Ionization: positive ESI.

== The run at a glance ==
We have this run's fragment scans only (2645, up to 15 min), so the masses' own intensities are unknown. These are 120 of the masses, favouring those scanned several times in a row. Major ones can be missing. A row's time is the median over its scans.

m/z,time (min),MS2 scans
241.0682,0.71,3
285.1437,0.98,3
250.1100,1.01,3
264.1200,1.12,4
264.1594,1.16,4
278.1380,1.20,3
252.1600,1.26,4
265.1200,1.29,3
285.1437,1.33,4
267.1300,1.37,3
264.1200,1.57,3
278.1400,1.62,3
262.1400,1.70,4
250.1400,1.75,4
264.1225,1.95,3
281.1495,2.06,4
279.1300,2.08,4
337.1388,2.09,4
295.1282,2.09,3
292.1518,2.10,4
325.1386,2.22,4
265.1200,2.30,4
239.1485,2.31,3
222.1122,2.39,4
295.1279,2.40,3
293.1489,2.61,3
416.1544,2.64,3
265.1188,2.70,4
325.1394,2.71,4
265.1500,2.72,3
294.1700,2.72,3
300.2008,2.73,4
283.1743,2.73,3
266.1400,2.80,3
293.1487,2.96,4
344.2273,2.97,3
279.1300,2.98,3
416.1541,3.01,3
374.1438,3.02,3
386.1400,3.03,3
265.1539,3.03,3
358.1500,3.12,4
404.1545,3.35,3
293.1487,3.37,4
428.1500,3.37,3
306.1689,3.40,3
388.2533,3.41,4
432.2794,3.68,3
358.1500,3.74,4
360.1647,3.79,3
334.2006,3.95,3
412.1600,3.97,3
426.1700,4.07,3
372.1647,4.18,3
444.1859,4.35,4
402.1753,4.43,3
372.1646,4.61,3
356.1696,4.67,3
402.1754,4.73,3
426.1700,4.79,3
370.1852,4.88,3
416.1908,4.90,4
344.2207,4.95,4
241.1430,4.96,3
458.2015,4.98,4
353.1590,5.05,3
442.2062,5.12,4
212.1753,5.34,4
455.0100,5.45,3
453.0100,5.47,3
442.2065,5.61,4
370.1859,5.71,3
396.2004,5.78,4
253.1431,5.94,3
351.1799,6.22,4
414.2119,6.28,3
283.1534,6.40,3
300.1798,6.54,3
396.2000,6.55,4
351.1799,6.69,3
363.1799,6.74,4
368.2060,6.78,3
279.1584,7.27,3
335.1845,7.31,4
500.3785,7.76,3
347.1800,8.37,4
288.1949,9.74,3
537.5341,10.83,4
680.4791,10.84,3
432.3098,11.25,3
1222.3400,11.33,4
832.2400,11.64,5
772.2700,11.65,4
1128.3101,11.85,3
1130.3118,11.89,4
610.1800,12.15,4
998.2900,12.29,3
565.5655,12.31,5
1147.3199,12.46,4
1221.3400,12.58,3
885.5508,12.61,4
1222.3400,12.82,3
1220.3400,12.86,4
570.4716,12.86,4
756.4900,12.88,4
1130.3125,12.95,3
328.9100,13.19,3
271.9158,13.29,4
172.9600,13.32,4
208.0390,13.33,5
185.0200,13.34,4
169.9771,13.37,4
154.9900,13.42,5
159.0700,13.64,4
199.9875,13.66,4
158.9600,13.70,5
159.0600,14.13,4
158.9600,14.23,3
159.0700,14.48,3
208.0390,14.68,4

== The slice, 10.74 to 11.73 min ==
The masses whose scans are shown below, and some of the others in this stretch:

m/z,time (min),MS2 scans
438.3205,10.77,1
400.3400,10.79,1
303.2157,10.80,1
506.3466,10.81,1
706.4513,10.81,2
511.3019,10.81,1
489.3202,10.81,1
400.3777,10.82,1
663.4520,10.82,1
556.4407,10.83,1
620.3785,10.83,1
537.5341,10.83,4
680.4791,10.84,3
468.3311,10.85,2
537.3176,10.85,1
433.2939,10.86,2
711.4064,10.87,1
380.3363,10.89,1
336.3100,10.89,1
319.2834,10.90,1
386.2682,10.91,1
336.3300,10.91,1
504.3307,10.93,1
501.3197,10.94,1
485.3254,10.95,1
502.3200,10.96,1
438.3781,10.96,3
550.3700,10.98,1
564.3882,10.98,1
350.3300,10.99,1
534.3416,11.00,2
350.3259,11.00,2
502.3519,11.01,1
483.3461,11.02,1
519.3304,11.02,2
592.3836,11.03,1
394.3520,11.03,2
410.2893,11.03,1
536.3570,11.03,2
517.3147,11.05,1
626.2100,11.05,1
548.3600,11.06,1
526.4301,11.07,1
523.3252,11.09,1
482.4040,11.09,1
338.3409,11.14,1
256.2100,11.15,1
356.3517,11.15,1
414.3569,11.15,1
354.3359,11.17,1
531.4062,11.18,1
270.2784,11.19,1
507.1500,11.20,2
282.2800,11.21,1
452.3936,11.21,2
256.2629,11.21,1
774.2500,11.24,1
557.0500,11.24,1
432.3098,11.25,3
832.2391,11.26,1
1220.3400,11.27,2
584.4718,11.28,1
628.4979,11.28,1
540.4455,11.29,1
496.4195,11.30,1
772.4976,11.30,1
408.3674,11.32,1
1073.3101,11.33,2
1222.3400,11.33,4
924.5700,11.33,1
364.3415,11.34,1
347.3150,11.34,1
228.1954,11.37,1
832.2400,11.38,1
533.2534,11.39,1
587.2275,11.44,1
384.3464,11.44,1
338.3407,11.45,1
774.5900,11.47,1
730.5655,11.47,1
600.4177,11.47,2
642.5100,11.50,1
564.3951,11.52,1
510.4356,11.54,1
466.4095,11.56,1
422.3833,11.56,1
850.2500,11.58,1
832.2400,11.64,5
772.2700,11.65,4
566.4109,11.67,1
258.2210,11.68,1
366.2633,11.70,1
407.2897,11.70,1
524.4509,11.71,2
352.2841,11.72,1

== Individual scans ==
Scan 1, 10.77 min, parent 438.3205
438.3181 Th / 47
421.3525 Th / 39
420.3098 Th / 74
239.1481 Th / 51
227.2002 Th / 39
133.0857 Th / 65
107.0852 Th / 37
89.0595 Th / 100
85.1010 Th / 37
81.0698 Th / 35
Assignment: Composition C25H44NO5+; not identified further. Estimated probability 0.97.
Fragment ions: m/z 81.0698 C6H9+; m/z 85.1010 C6H13+; m/z 107.0852 C8H11+; m/z 227.2002 C14H27O2+; m/z 420.3098 C25H42NO4+ (loss of H2O); m/z 438.3181 precursor

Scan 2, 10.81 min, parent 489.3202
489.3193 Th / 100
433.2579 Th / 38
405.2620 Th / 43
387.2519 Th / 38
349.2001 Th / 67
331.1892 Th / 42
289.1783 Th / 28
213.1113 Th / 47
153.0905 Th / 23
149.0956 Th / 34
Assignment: Composition C29H45O6+; not identified further. Estimated probability 1.00.
Fragment ions: m/z 149.0956 C10H13O+; m/z 153.0905 C9H13O2+; m/z 213.1113 C11H17O4+; m/z 289.1783 C18H25O3+; m/z 331.1892 C20H27O4+ (loss of C9H18O2); m/z 349.2001 C20H29O5+ (loss of C9H16O); m/z 387.2519 C24H35O4+ (loss of C5H10O2); m/z 405.2620 C24H37O5+ (loss of C5H8O); m/z 433.2579 C25H37O6+ (loss of C4H8); m/z 489.3193 precursor

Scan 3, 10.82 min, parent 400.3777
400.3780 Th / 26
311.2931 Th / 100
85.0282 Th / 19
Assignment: Likely formula C24H50NO3 ([M]+, ion C24H50NO3+). Estimated probability 0.81.
Fragment ions: m/z 85.0282 C4H5O2+; m/z 311.2931 C20H39O2+ (loss of C4H11NO); m/z 400.3780 precursor
Ranked candidates for C24H50NO3 [M]+: 0.49 2-hydroxyethyl-dimethyl-(2-octadecanoyloxyethyl)azanium, CCCCCCCCCCCCCCCCCC(=O)OCC[N+](C)(C)CCO; 0.51 something else

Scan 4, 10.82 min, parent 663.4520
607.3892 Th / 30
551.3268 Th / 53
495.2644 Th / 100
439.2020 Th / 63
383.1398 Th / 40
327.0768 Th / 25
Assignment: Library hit: Tris(2,4-di-tert-butylphenyl)phosphate; C42H63O4P; [M+H]+; CC(C)(C)c1ccc(OP(=O)(Oc2ccc(C(C)(C)C)cc2C(C)(C)C)Oc2ccc(C(C)(C)C)cc2C(C)(C)C)c(C(C)(C)C)c1. Class: Organic acids and derivatives / Organic phosphoric acids and derivatives.
Fragment ions: m/z 383.1398 C22H24O4P+; m/z 439.2020 C26H32O4P+; m/z 495.2644 C30H40O4P+ (loss of C12H24); m/z 551.3268 C34H48O4P+ (loss of C8H16); m/z 607.3892 C38H56O4P+ (loss of C4H8)

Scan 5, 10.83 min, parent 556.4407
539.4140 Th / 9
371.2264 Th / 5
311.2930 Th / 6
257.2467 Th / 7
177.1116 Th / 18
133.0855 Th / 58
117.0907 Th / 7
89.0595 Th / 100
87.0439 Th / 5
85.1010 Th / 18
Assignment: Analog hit: Polidocanol | CCCCCCCCCCCCOCCOCCOCCOCCOCCOCCOCCOCCOCCO | [M+NH4]+ | delta -44.0262 | -C2H4O. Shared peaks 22, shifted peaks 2. Formula C28H58O9, [M+NH4]+. The link is tentative.
Fragment ions: m/z 85.1010 C6H13+; m/z 87.0439 C4H7O2+; m/z 89.0595 C4H9O2+; m/z 117.0907 C6H13O2+; m/z 177.1116 C8H17O4+; m/z 257.2467 C16H33O2+; m/z 371.2264 C16H35O9+ (loss of C12H27N); m/z 539.4140 C28H59O9+ (loss of NH3)

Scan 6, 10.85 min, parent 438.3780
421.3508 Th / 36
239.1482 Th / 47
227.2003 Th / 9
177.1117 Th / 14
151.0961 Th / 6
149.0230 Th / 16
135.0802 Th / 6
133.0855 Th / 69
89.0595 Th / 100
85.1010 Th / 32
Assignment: Likely formula C23H48O6 ([M+NH4]+, ion C23H52NO6+). Estimated probability 0.96. Likely class: Organooxygen compounds.
Fragment ions: m/z 85.1010 C6H13+; m/z 135.0802 C9H11O+; m/z 151.0961 C6H15O4+; m/z 227.2003 C14H27O2+; m/z 239.1482 C10H23O6+ (loss of C13H29N); m/z 421.3508 C23H49O6+ (loss of NH3)

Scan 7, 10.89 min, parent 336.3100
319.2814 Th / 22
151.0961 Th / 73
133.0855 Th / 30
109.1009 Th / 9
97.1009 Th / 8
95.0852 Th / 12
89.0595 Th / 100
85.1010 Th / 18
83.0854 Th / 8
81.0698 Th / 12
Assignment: Likely Triethylene Glycol Monododecyl Ether, CCCCCCCCCCCCOCCOCCOCCO or a close isomer (C18H38O4, [M+NH4]+). Estimated probability 0.70. Likely class: Organooxygen compounds.
Fragment ions: m/z 81.0698 C6H9+; m/z 83.0854 C6H11+; m/z 85.1010 C6H13+; m/z 95.0852 C7H11+; m/z 97.1009 C7H13+; m/z 109.1009 C8H13+; m/z 151.0961 C6H15O4+ (loss of C12H27N)

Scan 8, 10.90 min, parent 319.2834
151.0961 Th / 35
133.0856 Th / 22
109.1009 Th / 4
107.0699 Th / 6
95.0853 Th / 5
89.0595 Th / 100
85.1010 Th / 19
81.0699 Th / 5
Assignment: Elutes with scan 7, and the two masses fit one molecule, C18H38O4, as [M+NH4]+ there and [M+H]+ here. Tentative: Triethylene Glycol Monododecyl Ether (C18H38O4, [M+H]+), CCCCCCCCCCCCOCCOCCOCCO, or a close isomer. Branching and double-bond position are not determined by this spectrum.
Fragment ions: m/z 85.1010 C6H13+; m/z 107.0699 C4H11O3+; m/z 151.0961 C6H15O4+ (loss of C12H24)

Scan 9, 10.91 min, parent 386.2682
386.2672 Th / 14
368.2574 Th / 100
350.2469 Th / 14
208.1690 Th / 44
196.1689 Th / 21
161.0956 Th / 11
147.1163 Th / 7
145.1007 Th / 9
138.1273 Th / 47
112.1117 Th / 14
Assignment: Composition C24H36NO3+; not identified further. Estimated probability 1.00.
Fragment ions: m/z 112.1117 C7H14N+; m/z 138.1273 C9H16N+; m/z 147.1163 C11H15+; m/z 161.0956 C11H13O+; m/z 196.1689 C12H22NO+ (loss of C12H14O2); m/z 208.1690 C13H22NO+ (loss of C11H14O2); m/z 350.2469 C24H32NO+ (loss of 2 H2O); m/z 368.2574 C24H34NO2+ (loss of H2O); m/z 386.2672 precursor

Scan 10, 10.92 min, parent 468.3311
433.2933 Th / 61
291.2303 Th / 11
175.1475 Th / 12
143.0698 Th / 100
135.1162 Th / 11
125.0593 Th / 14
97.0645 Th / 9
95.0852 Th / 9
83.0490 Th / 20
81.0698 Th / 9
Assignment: Composition C26H46NO6+; not identified further. Estimated probability 0.99.
Fragment ions: m/z 81.0698 C6H9+; m/z 83.0490 C5H7O+; m/z 95.0852 C7H11+; m/z 97.0645 C6H9O+; m/z 125.0593 C7H9O2+; m/z 135.1162 C10H15+; m/z 143.0698 C7H11O3+; m/z 175.1475 C13H19+; m/z 291.2303 C19H31O2+ (loss of C7H15NO4); m/z 433.2933 C26H41O5+ (loss of H2O + NH3)

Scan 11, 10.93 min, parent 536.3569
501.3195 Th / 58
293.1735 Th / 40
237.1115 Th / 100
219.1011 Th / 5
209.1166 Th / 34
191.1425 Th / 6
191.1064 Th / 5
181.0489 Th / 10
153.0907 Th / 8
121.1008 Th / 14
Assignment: Composition C30H50NO7+; not identified further. Estimated probability 0.98.
Fragment ions: m/z 153.0907 C9H13O2+; m/z 181.0489 C9H9O4+; m/z 191.1064 C12H15O2+; m/z 191.1425 C13H19O+; m/z 209.1166 C12H17O3+; m/z 219.1011 C13H15O3+; m/z 237.1115 C13H17O4+; m/z 293.1735 C17H25O4+; m/z 501.3195 C30H45O6+ (loss of H2O + NH3)

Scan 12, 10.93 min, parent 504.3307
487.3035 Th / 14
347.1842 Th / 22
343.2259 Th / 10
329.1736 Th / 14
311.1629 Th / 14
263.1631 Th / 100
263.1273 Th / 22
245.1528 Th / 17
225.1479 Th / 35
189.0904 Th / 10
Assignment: Likely formula C29H42O6 ([M+NH4]+, ion C29H46NO6+). Estimated probability 0.97.
Fragment ions: m/z 189.0904 C12H13O2+; m/z 225.1479 C13H21O3+; m/z 245.1528 C16H21O2+; m/z 263.1273 C15H19O4+; m/z 263.1631 C16H23O3+; m/z 329.1736 C20H25O4+ (loss of C9H21NO2); m/z 343.2259 C22H31O3+ (loss of C7H15NO3); m/z 347.1842 C20H27O5+ (loss of C9H19NO); m/z 487.3035 C29H43O6+ (loss of NH3)

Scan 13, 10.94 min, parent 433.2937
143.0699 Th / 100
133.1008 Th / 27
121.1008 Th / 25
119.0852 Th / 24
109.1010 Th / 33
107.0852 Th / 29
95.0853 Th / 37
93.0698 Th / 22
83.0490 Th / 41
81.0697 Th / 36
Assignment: Composition C26H41O5+; not identified further. Estimated probability 1.00.
Fragment ions: m/z 81.0697 C6H9+; m/z 83.0490 C5H7O+; m/z 93.0698 C7H9+; m/z 95.0853 C7H11+; m/z 107.0852 C8H11+; m/z 109.1010 C8H13+; m/z 119.0852 C9H11+; m/z 143.0699 C7H11O3+

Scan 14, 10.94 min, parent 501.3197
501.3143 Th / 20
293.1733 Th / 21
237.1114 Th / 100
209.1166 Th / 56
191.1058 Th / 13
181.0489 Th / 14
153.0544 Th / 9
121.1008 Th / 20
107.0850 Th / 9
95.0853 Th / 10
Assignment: Composition C30H45O6+; not identified further. Estimated probability 0.99.
Fragment ions: m/z 95.0853 C7H11+; m/z 107.0850 C8H11+; m/z 153.0544 C8H9O3+; m/z 181.0489 C9H9O4+; m/z 191.1058 C12H15O2+; m/z 209.1166 C12H17O3+; m/z 237.1114 C13H17O4+; m/z 293.1733 C17H25O4+; m/z 501.3143 precursor

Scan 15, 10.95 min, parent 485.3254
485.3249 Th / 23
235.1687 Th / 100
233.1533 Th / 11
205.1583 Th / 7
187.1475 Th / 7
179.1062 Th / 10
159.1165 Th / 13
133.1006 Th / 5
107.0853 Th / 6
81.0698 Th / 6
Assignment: Composition C30H45O5+; not identified further. Estimated probability 1.00. Likely class: Prenol lipids.
Fragment ions: m/z 81.0698 C6H9+; m/z 107.0853 C8H11+; m/z 159.1165 C12H15+; m/z 179.1062 C11H15O2+; m/z 187.1475 C14H19+; m/z 205.1583 C14H21O+; m/z 233.1533 C15H21O2+; m/z 235.1687 C15H23O2+; m/z 485.3249 precursor

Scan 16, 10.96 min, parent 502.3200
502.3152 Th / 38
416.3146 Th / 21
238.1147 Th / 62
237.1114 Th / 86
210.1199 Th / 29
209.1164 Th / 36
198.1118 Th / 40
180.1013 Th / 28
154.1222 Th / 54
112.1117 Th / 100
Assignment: Small ions: 154.1222 C9H16NO+, 112.1117 C7H14N+.

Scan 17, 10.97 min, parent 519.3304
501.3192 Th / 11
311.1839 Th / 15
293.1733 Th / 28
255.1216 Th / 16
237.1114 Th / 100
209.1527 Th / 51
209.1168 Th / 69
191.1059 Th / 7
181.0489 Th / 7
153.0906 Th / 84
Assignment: Likely formula C30H46O7 ([M+H]+, ion C30H47O7+). Estimated probability 0.87.
Fragment ions: m/z 153.0906 C9H13O2+; m/z 181.0489 C9H9O4+; m/z 191.1059 C12H15O2+; m/z 209.1168 C12H17O3+; m/z 209.1527 C13H21O2+; m/z 237.1114 C13H17O4+; m/z 255.1216 C13H19O5+; m/z 293.1733 C17H25O4+; m/z 311.1839 C17H27O5+; m/z 501.3192 C30H45O6+ (loss of H2O)

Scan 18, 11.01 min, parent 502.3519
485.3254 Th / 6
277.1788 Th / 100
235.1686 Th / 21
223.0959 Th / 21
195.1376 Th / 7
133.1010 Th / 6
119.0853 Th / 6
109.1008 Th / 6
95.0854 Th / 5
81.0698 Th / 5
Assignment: Precursor ion composition C30H48NO5+; no structure assigned.
Fragment ions: m/z 81.0698 C6H9+; m/z 95.0854 C7H11+; m/z 109.1008 C8H13+; m/z 119.0853 C9H11+; m/z 195.1376 C12H19O2+; m/z 223.0959 C12H15O4+; m/z 235.1686 C15H23O2+; m/z 277.1788 C17H25O3+; m/z 485.3254 C30H45O5+ (loss of NH3)

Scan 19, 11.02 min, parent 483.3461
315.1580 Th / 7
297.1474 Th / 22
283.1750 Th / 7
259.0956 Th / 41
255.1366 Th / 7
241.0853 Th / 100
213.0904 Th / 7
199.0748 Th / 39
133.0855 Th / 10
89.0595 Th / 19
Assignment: Ion formula probably C31H47O4+. Estimated probability 0.90.
Fragment ions: m/z 199.0748 C13H11O2+; m/z 213.0904 C14H13O2+; m/z 241.0853 C15H13O3+; m/z 255.1366 C17H19O2+; m/z 259.0956 C15H15O4+; m/z 297.1474 C19H21O3+ (loss of C12H26O); m/z 315.1580 C19H23O4+ (loss of C12H24)

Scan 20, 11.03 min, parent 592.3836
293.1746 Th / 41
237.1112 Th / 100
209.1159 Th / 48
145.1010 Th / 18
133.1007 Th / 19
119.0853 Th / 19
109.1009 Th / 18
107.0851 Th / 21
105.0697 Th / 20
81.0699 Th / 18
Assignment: Likely formula C33H50O8 ([M+NH4]+, ion C33H54NO8+). Estimated probability 0.93.
Fragment ions: m/z 81.0699 C6H9+; m/z 105.0697 C8H9+; m/z 107.0851 C8H11+; m/z 109.1009 C8H13+; m/z 119.0853 C9H11+; m/z 209.1159 C12H17O3+; m/z 237.1112 C13H17O4+; m/z 293.1746 C17H25O4+

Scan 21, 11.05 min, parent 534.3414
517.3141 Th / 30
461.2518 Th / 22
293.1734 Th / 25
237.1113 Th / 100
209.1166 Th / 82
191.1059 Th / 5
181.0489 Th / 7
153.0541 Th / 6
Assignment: Likely formula C30H44O7 ([M+NH4]+, ion C30H48NO7+). Estimated probability 0.93.
Fragment ions: m/z 153.0541 C8H9O3+; m/z 181.0489 C9H9O4+; m/z 191.1059 C12H15O2+; m/z 209.1166 C12H17O3+; m/z 237.1113 C13H17O4+; m/z 293.1734 C17H25O4+; m/z 461.2518 C26H37O7+ (loss of C4H11N); m/z 517.3141 C30H45O7+ (loss of NH3)

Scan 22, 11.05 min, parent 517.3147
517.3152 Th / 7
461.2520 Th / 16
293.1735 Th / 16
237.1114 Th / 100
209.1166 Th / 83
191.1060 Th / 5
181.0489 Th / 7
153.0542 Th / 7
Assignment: Appears at about the same time as scan 21, and the two masses fit one molecule, C30H44O7, as [M+NH4]+ there and [M+H]+ here. So this ion is probably C30H45O7+.
Fragment ions: m/z 153.0542 C8H9O3+; m/z 181.0489 C9H9O4+; m/z 191.1060 C12H15O2+; m/z 209.1166 C12H17O3+; m/z 237.1114 C13H17O4+; m/z 293.1735 C17H25O4+; m/z 461.2520 C26H37O7+ (loss of C4H8); m/z 517.3152 precursor

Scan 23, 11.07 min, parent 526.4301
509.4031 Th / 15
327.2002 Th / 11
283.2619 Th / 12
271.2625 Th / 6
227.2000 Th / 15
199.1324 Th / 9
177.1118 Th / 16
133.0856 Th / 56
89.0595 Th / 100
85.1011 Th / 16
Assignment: Likely formula C27H56O8 ([M+NH4]+, ion C27H60NO8+). Estimated probability 0.94. Likely class: Organooxygen compounds.
Fragment ions: m/z 85.1011 C6H13+; m/z 199.1324 C11H19O3+; m/z 227.2000 C14H27O2+; m/z 271.2625 C17H35O2+; m/z 283.2619 C18H35O2+; m/z 327.2002 C14H31O8+ (loss of C13H29N); m/z 509.4031 C27H57O8+ (loss of NH3)
Ranked candidates for C27H56O8 [M+NH4]+: 0.19 CCCCCCCCCCCCCOCCOCCOCCOCCOCCOCCOCCO; 0.10 CCCCCCCCCCCC(C)OCCOCCOCCOCCOCCOCCOCCO (in silico); 0.71 something else

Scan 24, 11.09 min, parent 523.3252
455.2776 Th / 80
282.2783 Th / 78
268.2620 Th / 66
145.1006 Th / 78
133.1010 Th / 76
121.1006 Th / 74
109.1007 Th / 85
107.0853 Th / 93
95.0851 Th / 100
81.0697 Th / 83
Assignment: Likely formula C29H46O8 ([M+H]+, ion C29H47O8+). Estimated probability 0.72.
Fragment ions: m/z 81.0697 C6H9+; m/z 95.0851 C7H11+; m/z 107.0853 C8H11+; m/z 109.1007 C8H13+; m/z 455.2776 C28H39O5+
Ranked candidates for C29H46O8 [M+H]+: 0.32 CCC(OC)C(C)C1OC1C(O)C(C)C=CC=C(C)C1OC(=O)CC(O)CCC(C)(O)C(=O)C=CC1C; 0.09 CCC(O)C(C)C1OC1CC(C)C=CC=C(C)C1OC(=O)CC(O)CCC(C)(O)C(OC=O)C=CC1C; 0.59 something else

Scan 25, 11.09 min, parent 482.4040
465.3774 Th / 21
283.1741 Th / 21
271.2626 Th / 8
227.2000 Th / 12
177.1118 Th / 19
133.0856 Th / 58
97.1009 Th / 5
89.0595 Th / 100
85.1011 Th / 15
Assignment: Likely formula C25H52O7 ([M+NH4]+, ion C25H56NO7+). Estimated probability 0.98.
Fragment ions: m/z 85.1011 C6H13+; m/z 97.1009 C7H13+; m/z 227.2000 C14H27O2+; m/z 283.1741 C12H27O7+ (loss of C13H29N); m/z 465.3774 C25H53O7+ (loss of NH3)

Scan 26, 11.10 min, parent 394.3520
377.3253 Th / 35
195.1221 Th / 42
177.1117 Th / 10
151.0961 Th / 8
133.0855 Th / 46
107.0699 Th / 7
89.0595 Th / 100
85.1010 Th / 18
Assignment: Likely formula C21H44O5 ([M+NH4]+, ion C21H48NO5+). Estimated probability 0.94. Likely class: Organooxygen compounds.
Fragment ions: m/z 85.1010 C6H13+; m/z 107.0699 C4H11O3+; m/z 151.0961 C6H15O4+; m/z 195.1221 C8H19O5+ (loss of C13H29N); m/z 377.3253 C21H45O5+ (loss of NH3)
Ranked candidates for C21H44O5 [M+NH4]+: 0.13 2-[2-[2-(2-tridecoxyethoxy)ethoxy]ethoxy]ethanol, CCCCCCCCCCCCCOCCOCCOCCOCCO; 0.06 2-[2-[2-(2-tridecan-7-yloxyethoxy)ethoxy]ethoxy]ethanol, CCCCCCC(CCCCCC)OCCOCCOCCOCCO; 0.04 CCCCCCCCCCCC(C)OCCOCCOCCOCCO (in silico); 0.77 something else

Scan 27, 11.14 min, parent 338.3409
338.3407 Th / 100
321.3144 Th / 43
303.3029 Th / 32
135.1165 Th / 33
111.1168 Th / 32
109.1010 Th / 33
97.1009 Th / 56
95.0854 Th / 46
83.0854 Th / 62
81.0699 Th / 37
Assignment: Composition C22H44NO+; not identified further. Estimated probability 1.00. Likely class: Fatty Acyls.
Fragment ions: m/z 81.0699 C6H9+; m/z 83.0854 C6H11+; m/z 95.0854 C7H11+; m/z 97.1009 C7H13+; m/z 109.1010 C8H13+; m/z 111.1168 C8H15+; m/z 135.1165 C10H15+; m/z 303.3029 C22H39+ (loss of H2O + NH3); m/z 321.3144 C22H41O+ (loss of NH3); m/z 338.3407 precursor

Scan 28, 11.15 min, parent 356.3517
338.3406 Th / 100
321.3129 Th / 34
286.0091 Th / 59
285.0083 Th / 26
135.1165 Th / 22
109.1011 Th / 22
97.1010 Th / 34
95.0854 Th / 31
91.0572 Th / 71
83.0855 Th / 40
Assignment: Composition C22H46NO2+; not identified further. Estimated probability 0.99.
Fragment ions: m/z 83.0855 C6H11+; m/z 95.0854 C7H11+; m/z 97.1010 C7H13+; m/z 109.1011 C8H13+; m/z 135.1165 C10H15+; m/z 338.3406 C22H44NO+ (loss of H2O)

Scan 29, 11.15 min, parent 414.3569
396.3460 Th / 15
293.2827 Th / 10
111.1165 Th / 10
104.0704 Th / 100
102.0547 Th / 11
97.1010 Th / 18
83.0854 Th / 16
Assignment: Composition C24H48NO4+; not identified further. Estimated probability 1.00. Likely class: Carboxylic acids and derivatives.
Fragment ions: m/z 83.0854 C6H11+; m/z 97.1010 C7H13+; m/z 102.0547 C4H8NO2+; m/z 104.0704 C4H10NO2+; m/z 111.1165 C8H15+; m/z 293.2827 C20H37O+ (loss of C4H11NO3); m/z 396.3460 C24H46NO3+ (loss of H2O)

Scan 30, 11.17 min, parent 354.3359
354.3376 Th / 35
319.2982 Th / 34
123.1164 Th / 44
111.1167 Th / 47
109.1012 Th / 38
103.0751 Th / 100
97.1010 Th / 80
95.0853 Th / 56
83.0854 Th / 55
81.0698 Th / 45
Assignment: Composition C22H44NO2+; not identified further. Estimated probability 0.99.
Fragment ions: m/z 81.0698 C6H9+; m/z 83.0854 C6H11+; m/z 95.0853 C7H11+; m/z 97.1010 C7H13+; m/z 103.0751 C5H11O2+; m/z 109.1012 C8H13+; m/z 111.1167 C8H15+; m/z 123.1164 C9H15+; m/z 319.2982 C22H39O+ (loss of H2O + NH3); m/z 354.3376 precursor

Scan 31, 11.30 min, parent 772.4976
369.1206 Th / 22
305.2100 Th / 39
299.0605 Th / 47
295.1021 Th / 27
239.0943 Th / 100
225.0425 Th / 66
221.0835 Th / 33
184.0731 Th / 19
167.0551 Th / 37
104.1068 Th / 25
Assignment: Small ions: 104.1068 C5H14NO+. Commonly read as 104.1068 (choline), though other structures fit.

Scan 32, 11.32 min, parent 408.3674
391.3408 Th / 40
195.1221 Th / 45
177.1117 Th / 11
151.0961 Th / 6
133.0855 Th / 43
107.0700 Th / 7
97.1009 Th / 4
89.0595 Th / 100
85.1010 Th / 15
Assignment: Tentatively 2-[2-[2-(2-tetradecoxyethoxy)ethoxy]ethoxy]ethanol, CCCCCCCCCCCCCCOCCOCCOCCOCCO or a related isomer (C22H46O5, [M+NH4]+). Estimated probability 0.69. Likely class: Organooxygen compounds.
Fragment ions: m/z 85.1010 C6H13+; m/z 97.1009 C7H13+; m/z 107.0700 C4H11O3+; m/z 151.0961 C6H15O4+; m/z 195.1221 C8H19O5+; m/z 391.3408 C22H47O5+ (loss of NH3)

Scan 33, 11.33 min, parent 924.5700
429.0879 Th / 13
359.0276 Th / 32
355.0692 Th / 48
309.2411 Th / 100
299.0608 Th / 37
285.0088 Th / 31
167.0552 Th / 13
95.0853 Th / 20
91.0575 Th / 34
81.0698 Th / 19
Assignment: Likely siloxane background ion. Estimated probability 0.95.

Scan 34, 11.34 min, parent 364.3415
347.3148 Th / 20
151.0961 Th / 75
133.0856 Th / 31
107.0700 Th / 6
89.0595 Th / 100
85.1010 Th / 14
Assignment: Tentatively 2-[2-(2-tetradecoxyethoxy)ethoxy]ethanol, CCCCCCCCCCCCCCOCCOCCOCCO or a related isomer (C20H42O4, [M+NH4]+). Estimated probability 0.61. Likely class: Organooxygen compounds.
Fragment ions: m/z 85.1010 C6H13+; m/z 107.0700 C4H11O3+; m/z 151.0961 C6H15O4+; m/z 347.3148 C20H43O4+ (loss of NH3)

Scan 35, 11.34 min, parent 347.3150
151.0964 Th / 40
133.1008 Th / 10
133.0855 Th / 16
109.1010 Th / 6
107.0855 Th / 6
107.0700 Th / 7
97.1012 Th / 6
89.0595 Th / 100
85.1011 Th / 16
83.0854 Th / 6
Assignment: Comes out with scan 34, and the two masses fit one molecule, C20H42O4, as [M+NH4]+ there and [M+H]+ here. Likely 2-[2-(2-tetradecoxyethoxy)ethoxy]ethanol, CCCCCCCCCCCCCCOCCOCCOCCO or a close isomer (C20H42O4, [M+H]+). Estimated probability 0.70. Likely class: Organooxygen compounds.
Fragment ions: m/z 83.0854 C6H11+; m/z 85.1011 C6H13+; m/z 97.1012 C7H13+; m/z 107.0700 C4H11O3+; m/z 107.0855 C8H11+; m/z 109.1010 C8H13+; m/z 151.0964 C6H15O4+ (loss of C14H28)

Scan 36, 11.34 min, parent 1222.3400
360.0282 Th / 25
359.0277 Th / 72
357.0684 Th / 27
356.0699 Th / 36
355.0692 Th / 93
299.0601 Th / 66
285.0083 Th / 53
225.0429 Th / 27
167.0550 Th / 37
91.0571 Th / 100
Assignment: Likely siloxane background ion. Estimated probability 0.95.

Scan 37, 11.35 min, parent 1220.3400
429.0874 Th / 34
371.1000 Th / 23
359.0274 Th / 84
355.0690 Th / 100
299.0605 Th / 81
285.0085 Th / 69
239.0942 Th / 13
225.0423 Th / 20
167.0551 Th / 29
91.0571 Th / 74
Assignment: Likely siloxane background ion. Estimated probability 0.95.

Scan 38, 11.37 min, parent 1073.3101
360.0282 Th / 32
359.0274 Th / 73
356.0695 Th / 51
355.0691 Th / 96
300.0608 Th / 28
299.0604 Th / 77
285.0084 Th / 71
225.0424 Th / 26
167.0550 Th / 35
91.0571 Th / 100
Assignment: Likely siloxane background ion. Estimated probability 0.95.

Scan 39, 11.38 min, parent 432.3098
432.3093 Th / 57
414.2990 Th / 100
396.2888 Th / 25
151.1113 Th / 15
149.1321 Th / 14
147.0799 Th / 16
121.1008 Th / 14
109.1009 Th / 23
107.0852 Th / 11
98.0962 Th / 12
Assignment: Composition C26H42NO4+; not identified further. Estimated probability 1.00.
Fragment ions: m/z 98.0962 C6H12N+; m/z 107.0852 C8H11+; m/z 109.1009 C8H13+; m/z 147.0799 C10H11O+; m/z 149.1321 C11H17+; m/z 151.1113 C10H15O+; m/z 396.2888 C26H38NO2+ (loss of 2 H2O); m/z 414.2990 C26H40NO3+ (loss of H2O); m/z 432.3093 precursor

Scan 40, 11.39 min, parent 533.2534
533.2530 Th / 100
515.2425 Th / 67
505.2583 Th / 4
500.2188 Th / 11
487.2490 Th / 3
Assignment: Likely formula C33H32N4O3 ([M+H]+, ion C33H33N4O3+). Estimated probability 0.81. Likely class: Tetrapyrroles and derivatives.
Fragment ions: m/z 487.2490 C32H31N4O+ (loss of CH2O2); m/z 500.2188 C32H28N4O2+•; m/z 505.2583 C32H33N4O2+ (loss of CO); m/z 515.2425 C33H31N4O2+ (loss of H2O); m/z 533.2530 precursor

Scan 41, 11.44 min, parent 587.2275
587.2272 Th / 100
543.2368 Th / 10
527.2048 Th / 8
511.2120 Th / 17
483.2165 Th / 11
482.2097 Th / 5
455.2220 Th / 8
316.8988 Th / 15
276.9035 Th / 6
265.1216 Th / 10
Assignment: Ion formula probably C35H31N4O5+. A better scan would help confirm this. Estimated probability 0.73.
Fragment ions: m/z 265.1216 C18H17O2+; m/z 482.2097 C34H28NO2+ (loss of CH3N3O3); m/z 511.2120 C33H27N4O2+ (loss of C2H4O3); m/z 527.2048 C33H27N4O3+ (loss of C2H4O2); m/z 543.2368 C34H31N4O3+ (loss of CO2); m/z 587.2272 precursor
Ranked candidates for C35H30N4O5 [M+H]+: 0.27 C=CC1=C(C)c2cc3[nH]c(c(C=CC(=O)O)c3C)c3c4nc(cc5[nH]c(cc1n2)c(C)c5C=C)C(C)=C4C(=O)C3C(=O)OC; 0.73 something else

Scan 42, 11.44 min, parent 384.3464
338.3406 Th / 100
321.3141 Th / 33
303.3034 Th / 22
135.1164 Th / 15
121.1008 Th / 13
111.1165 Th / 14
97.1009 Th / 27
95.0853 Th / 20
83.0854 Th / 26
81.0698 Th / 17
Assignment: Likely formula C23H45NO3 ([M+H]+, ion C23H46NO3+). Estimated probability 0.98.
Fragment ions: m/z 81.0698 C6H9+; m/z 83.0854 C6H11+; m/z 95.0853 C7H11+; m/z 97.1009 C7H13+; m/z 111.1165 C8H15+; m/z 135.1164 C10H15+; m/z 303.3034 C22H39+; m/z 321.3141 C22H41O+ (loss of CH5NO2); m/z 338.3406 C22H44NO+ (loss of CH2O2)
Ranked candidates for C23H45NO3 [M+H]+: 0.14 23-amino-23-oxotricosanoic acid, NC(=O)CCCCCCCCCCCCCCCCCCCCCC(=O)O; 0.86 something else

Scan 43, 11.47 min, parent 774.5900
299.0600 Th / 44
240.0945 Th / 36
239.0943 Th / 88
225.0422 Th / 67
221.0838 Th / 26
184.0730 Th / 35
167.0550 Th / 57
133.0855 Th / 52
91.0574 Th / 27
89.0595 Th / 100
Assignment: Small ions: 89.0595 C4H9O2+. Commonly read as 89.0595 (polyethylene glycol unit), though other structures fit.

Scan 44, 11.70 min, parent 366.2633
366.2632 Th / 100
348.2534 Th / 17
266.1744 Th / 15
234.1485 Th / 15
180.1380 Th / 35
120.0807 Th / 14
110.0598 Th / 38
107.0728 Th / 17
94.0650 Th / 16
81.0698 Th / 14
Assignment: Composition C21H36NO4+; not identified further. Estimated probability 1.00.
Fragment ions: m/z 81.0698 C6H9+; m/z 94.0650 C6H8N+; m/z 107.0728 C7H9N+•; m/z 110.0598 C6H8NO+; m/z 120.0807 C8H10N+; m/z 180.1380 C11H18NO+ (loss of C10H18O3); m/z 234.1485 C14H20NO2+ (loss of C7H16O2); m/z 266.1744 C15H24NO3+ (loss of C6H12O); m/z 348.2534 C21H34NO3+ (loss of H2O); m/z 366.2632 precursor

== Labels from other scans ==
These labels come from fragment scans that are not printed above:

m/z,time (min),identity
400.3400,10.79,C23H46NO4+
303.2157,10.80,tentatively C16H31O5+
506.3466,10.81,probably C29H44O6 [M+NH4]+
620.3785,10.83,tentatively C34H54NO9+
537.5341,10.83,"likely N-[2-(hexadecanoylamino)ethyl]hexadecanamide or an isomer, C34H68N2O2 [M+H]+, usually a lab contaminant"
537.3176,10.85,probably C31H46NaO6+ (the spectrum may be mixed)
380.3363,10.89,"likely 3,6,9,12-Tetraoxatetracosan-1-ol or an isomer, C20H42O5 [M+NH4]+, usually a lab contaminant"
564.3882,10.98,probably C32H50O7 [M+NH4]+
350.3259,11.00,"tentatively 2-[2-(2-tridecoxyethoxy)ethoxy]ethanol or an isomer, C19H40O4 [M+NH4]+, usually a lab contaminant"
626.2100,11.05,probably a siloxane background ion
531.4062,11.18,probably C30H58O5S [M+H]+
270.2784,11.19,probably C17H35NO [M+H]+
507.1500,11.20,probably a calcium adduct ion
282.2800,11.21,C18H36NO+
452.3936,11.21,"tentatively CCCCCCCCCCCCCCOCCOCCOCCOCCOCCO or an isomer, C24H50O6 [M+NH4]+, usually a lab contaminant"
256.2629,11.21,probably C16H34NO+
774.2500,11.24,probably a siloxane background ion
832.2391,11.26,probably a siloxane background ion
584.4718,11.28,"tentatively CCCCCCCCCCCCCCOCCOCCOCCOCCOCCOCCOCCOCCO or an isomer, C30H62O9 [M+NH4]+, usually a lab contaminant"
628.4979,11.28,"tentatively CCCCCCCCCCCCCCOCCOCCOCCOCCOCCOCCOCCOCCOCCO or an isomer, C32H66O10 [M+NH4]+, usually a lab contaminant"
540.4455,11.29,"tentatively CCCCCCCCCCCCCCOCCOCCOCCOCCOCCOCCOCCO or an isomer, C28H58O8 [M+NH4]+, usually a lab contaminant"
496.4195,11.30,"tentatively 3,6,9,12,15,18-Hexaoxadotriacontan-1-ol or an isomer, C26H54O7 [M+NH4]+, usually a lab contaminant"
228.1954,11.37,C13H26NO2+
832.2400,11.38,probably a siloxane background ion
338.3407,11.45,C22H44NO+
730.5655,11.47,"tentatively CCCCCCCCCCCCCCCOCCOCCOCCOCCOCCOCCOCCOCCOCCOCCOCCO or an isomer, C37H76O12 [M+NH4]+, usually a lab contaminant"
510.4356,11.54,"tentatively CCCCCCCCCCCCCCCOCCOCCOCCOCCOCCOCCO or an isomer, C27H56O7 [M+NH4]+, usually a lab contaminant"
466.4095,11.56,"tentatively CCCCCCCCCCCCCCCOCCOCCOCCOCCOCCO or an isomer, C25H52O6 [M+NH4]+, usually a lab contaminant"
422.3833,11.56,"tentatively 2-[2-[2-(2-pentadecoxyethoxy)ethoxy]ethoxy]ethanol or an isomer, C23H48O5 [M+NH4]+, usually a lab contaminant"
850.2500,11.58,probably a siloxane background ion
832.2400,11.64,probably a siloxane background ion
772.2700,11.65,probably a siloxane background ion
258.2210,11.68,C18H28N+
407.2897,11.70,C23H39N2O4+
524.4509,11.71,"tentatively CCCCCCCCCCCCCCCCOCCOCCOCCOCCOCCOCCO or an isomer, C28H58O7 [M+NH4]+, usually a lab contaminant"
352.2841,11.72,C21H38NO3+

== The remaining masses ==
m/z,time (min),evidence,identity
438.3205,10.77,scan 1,C25H44NO5+
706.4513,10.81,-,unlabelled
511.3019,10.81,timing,probably [M+Na]+ of the molecule that gives 506.3466 (C29H44O6)
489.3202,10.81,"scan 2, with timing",probably [M+H]+ of the molecule that gives 506.3466 (C29H44O6)
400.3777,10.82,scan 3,probably C24H50NO3 [M]+
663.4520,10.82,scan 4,"putatively Tris(2,4-di-tert-butylphenyl)phosphate, C42H63O4P [M+H]+, usually a lab contaminant"
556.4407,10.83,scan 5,"probably C28H58O9 [M+NH4]+, in a PEG-type series, so probably a contaminant"
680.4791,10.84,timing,"probably [M+NH4]+ of the molecule that gives 663.4520 (putatively Tris(2,4-di-tert-butylphenyl)phosphate), usually a lab contaminant"
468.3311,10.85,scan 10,C26H46NO6+
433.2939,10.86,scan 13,C26H41O5+
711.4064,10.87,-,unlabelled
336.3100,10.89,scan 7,"likely Triethylene Glycol Monododecyl Ether or an isomer, C18H38O4 [M+NH4]+, usually a lab contaminant"
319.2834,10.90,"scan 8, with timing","probably [M+H]+ of the molecule that gives 336.3100 (likely Triethylene Glycol Monododecyl Ether or an isomer), usually a lab contaminant"
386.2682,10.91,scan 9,C24H36NO3+
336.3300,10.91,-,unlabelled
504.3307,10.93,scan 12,probably C29H42O6 [M+NH4]+
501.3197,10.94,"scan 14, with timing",probably [M+H-H2O]+ of the molecule that gives 519.3304 (C30H46O7)
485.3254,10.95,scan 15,C30H45O5+
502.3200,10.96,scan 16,unlabelled
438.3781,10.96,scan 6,"probably C23H48O6 [M+NH4]+, in a PEG-type series, so probably a contaminant"
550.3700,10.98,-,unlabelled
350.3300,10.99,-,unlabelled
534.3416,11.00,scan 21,probably C30H44O7 [M+NH4]+
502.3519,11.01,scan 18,C30H48NO5+
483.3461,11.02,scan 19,tentatively C31H47O4+
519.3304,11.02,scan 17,probably C30H46O7 [M+H]+
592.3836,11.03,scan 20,probably C33H50O8 [M+NH4]+
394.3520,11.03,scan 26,"probably C21H44O5 [M+NH4]+, in a PEG-type series, so probably a contaminant"
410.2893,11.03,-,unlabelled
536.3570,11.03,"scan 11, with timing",probably [M+NH4]+ of the molecule that gives 519.3304 (C30H46O7)
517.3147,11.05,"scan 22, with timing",probably [M+H]+ of the molecule that gives 534.3416 (C30H44O7)
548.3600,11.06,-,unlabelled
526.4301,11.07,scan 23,"probably C27H56O8 [M+NH4]+, in a PEG-type series, so probably a contaminant"
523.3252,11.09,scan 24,probably C29H46O8 [M+H]+
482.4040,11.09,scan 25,"probably C25H52O7 [M+NH4]+, in a PEG-type series, so probably a contaminant"
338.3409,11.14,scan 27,C22H44NO+
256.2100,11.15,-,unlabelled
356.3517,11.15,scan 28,C22H46NO2+
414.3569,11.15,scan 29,C24H48NO4+
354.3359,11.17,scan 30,C22H44NO2+
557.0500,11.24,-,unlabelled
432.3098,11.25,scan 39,C26H42NO4+
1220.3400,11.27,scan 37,probably a siloxane background ion
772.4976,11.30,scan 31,unlabelled
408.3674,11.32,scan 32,"tentatively 2-[2-[2-(2-tetradecoxyethoxy)ethoxy]ethoxy]ethanol or an isomer, C22H46O5 [M+NH4]+, usually a lab contaminant"
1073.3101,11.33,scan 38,probably a siloxane background ion
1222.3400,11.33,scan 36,probably a siloxane background ion
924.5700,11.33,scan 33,probably a siloxane background ion
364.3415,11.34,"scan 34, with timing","probably [M+NH4]+ of the molecule that gives 347.3150 (likely 2-[2-(2-tetradecoxyethoxy)ethoxy]ethanol or an isomer), usually a lab contaminant"
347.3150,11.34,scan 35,"likely 2-[2-(2-tetradecoxyethoxy)ethoxy]ethanol or an isomer, C20H42O4 [M+H]+, usually a lab contaminant"
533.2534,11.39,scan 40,probably C33H32N4O3 [M+H]+
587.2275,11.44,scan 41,tentatively C35H31N4O5+
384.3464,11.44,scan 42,probably C23H45NO3 [M+H]+
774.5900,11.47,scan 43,unlabelled
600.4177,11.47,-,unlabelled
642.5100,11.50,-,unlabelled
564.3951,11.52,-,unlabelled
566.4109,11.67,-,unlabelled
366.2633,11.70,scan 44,C21H36NO4+

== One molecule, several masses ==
- At 10.81 min, 3 masses probably come from one molecule, C29H44O6: 506.3466 [M+NH4]+, 489.3202 [M+H]+ and 511.3019 [M+Na]+.
- At 10.82 min, 2 masses probably come from one molecule, putatively Tris(2,4-di-tert-butylphenyl)phosphate (C42H63O4P), usually a lab contaminant: 663.4520 [M+H]+ and 680.4791 [M+NH4]+.
- At 10.89 min, 2 masses probably come from one molecule, likely Triethylene Glycol Monododecyl Ether or an isomer (C18H38O4), usually a lab contaminant: 336.3100 [M+NH4]+ and 319.2834 [M+H]+.
- At 11.00 min, 2 masses probably come from one molecule, C30H44O7: 534.3416 [M+NH4]+ and 517.3147 [M+H]+.
- At 11.02 min, 3 masses probably come from one molecule, C30H46O7: 519.3304 [M+H]+, 536.3570 [M+NH4]+ and 501.3197 [M+H-H2O]+.
- At 11.34 min, 2 masses probably come from one molecule, likely 2-[2-(2-tetradecoxyethoxy)ethoxy]ethanol or an isomer (C20H42O4), usually a lab contaminant: 347.3150 [M+H]+ and 364.3415 [M+NH4]+.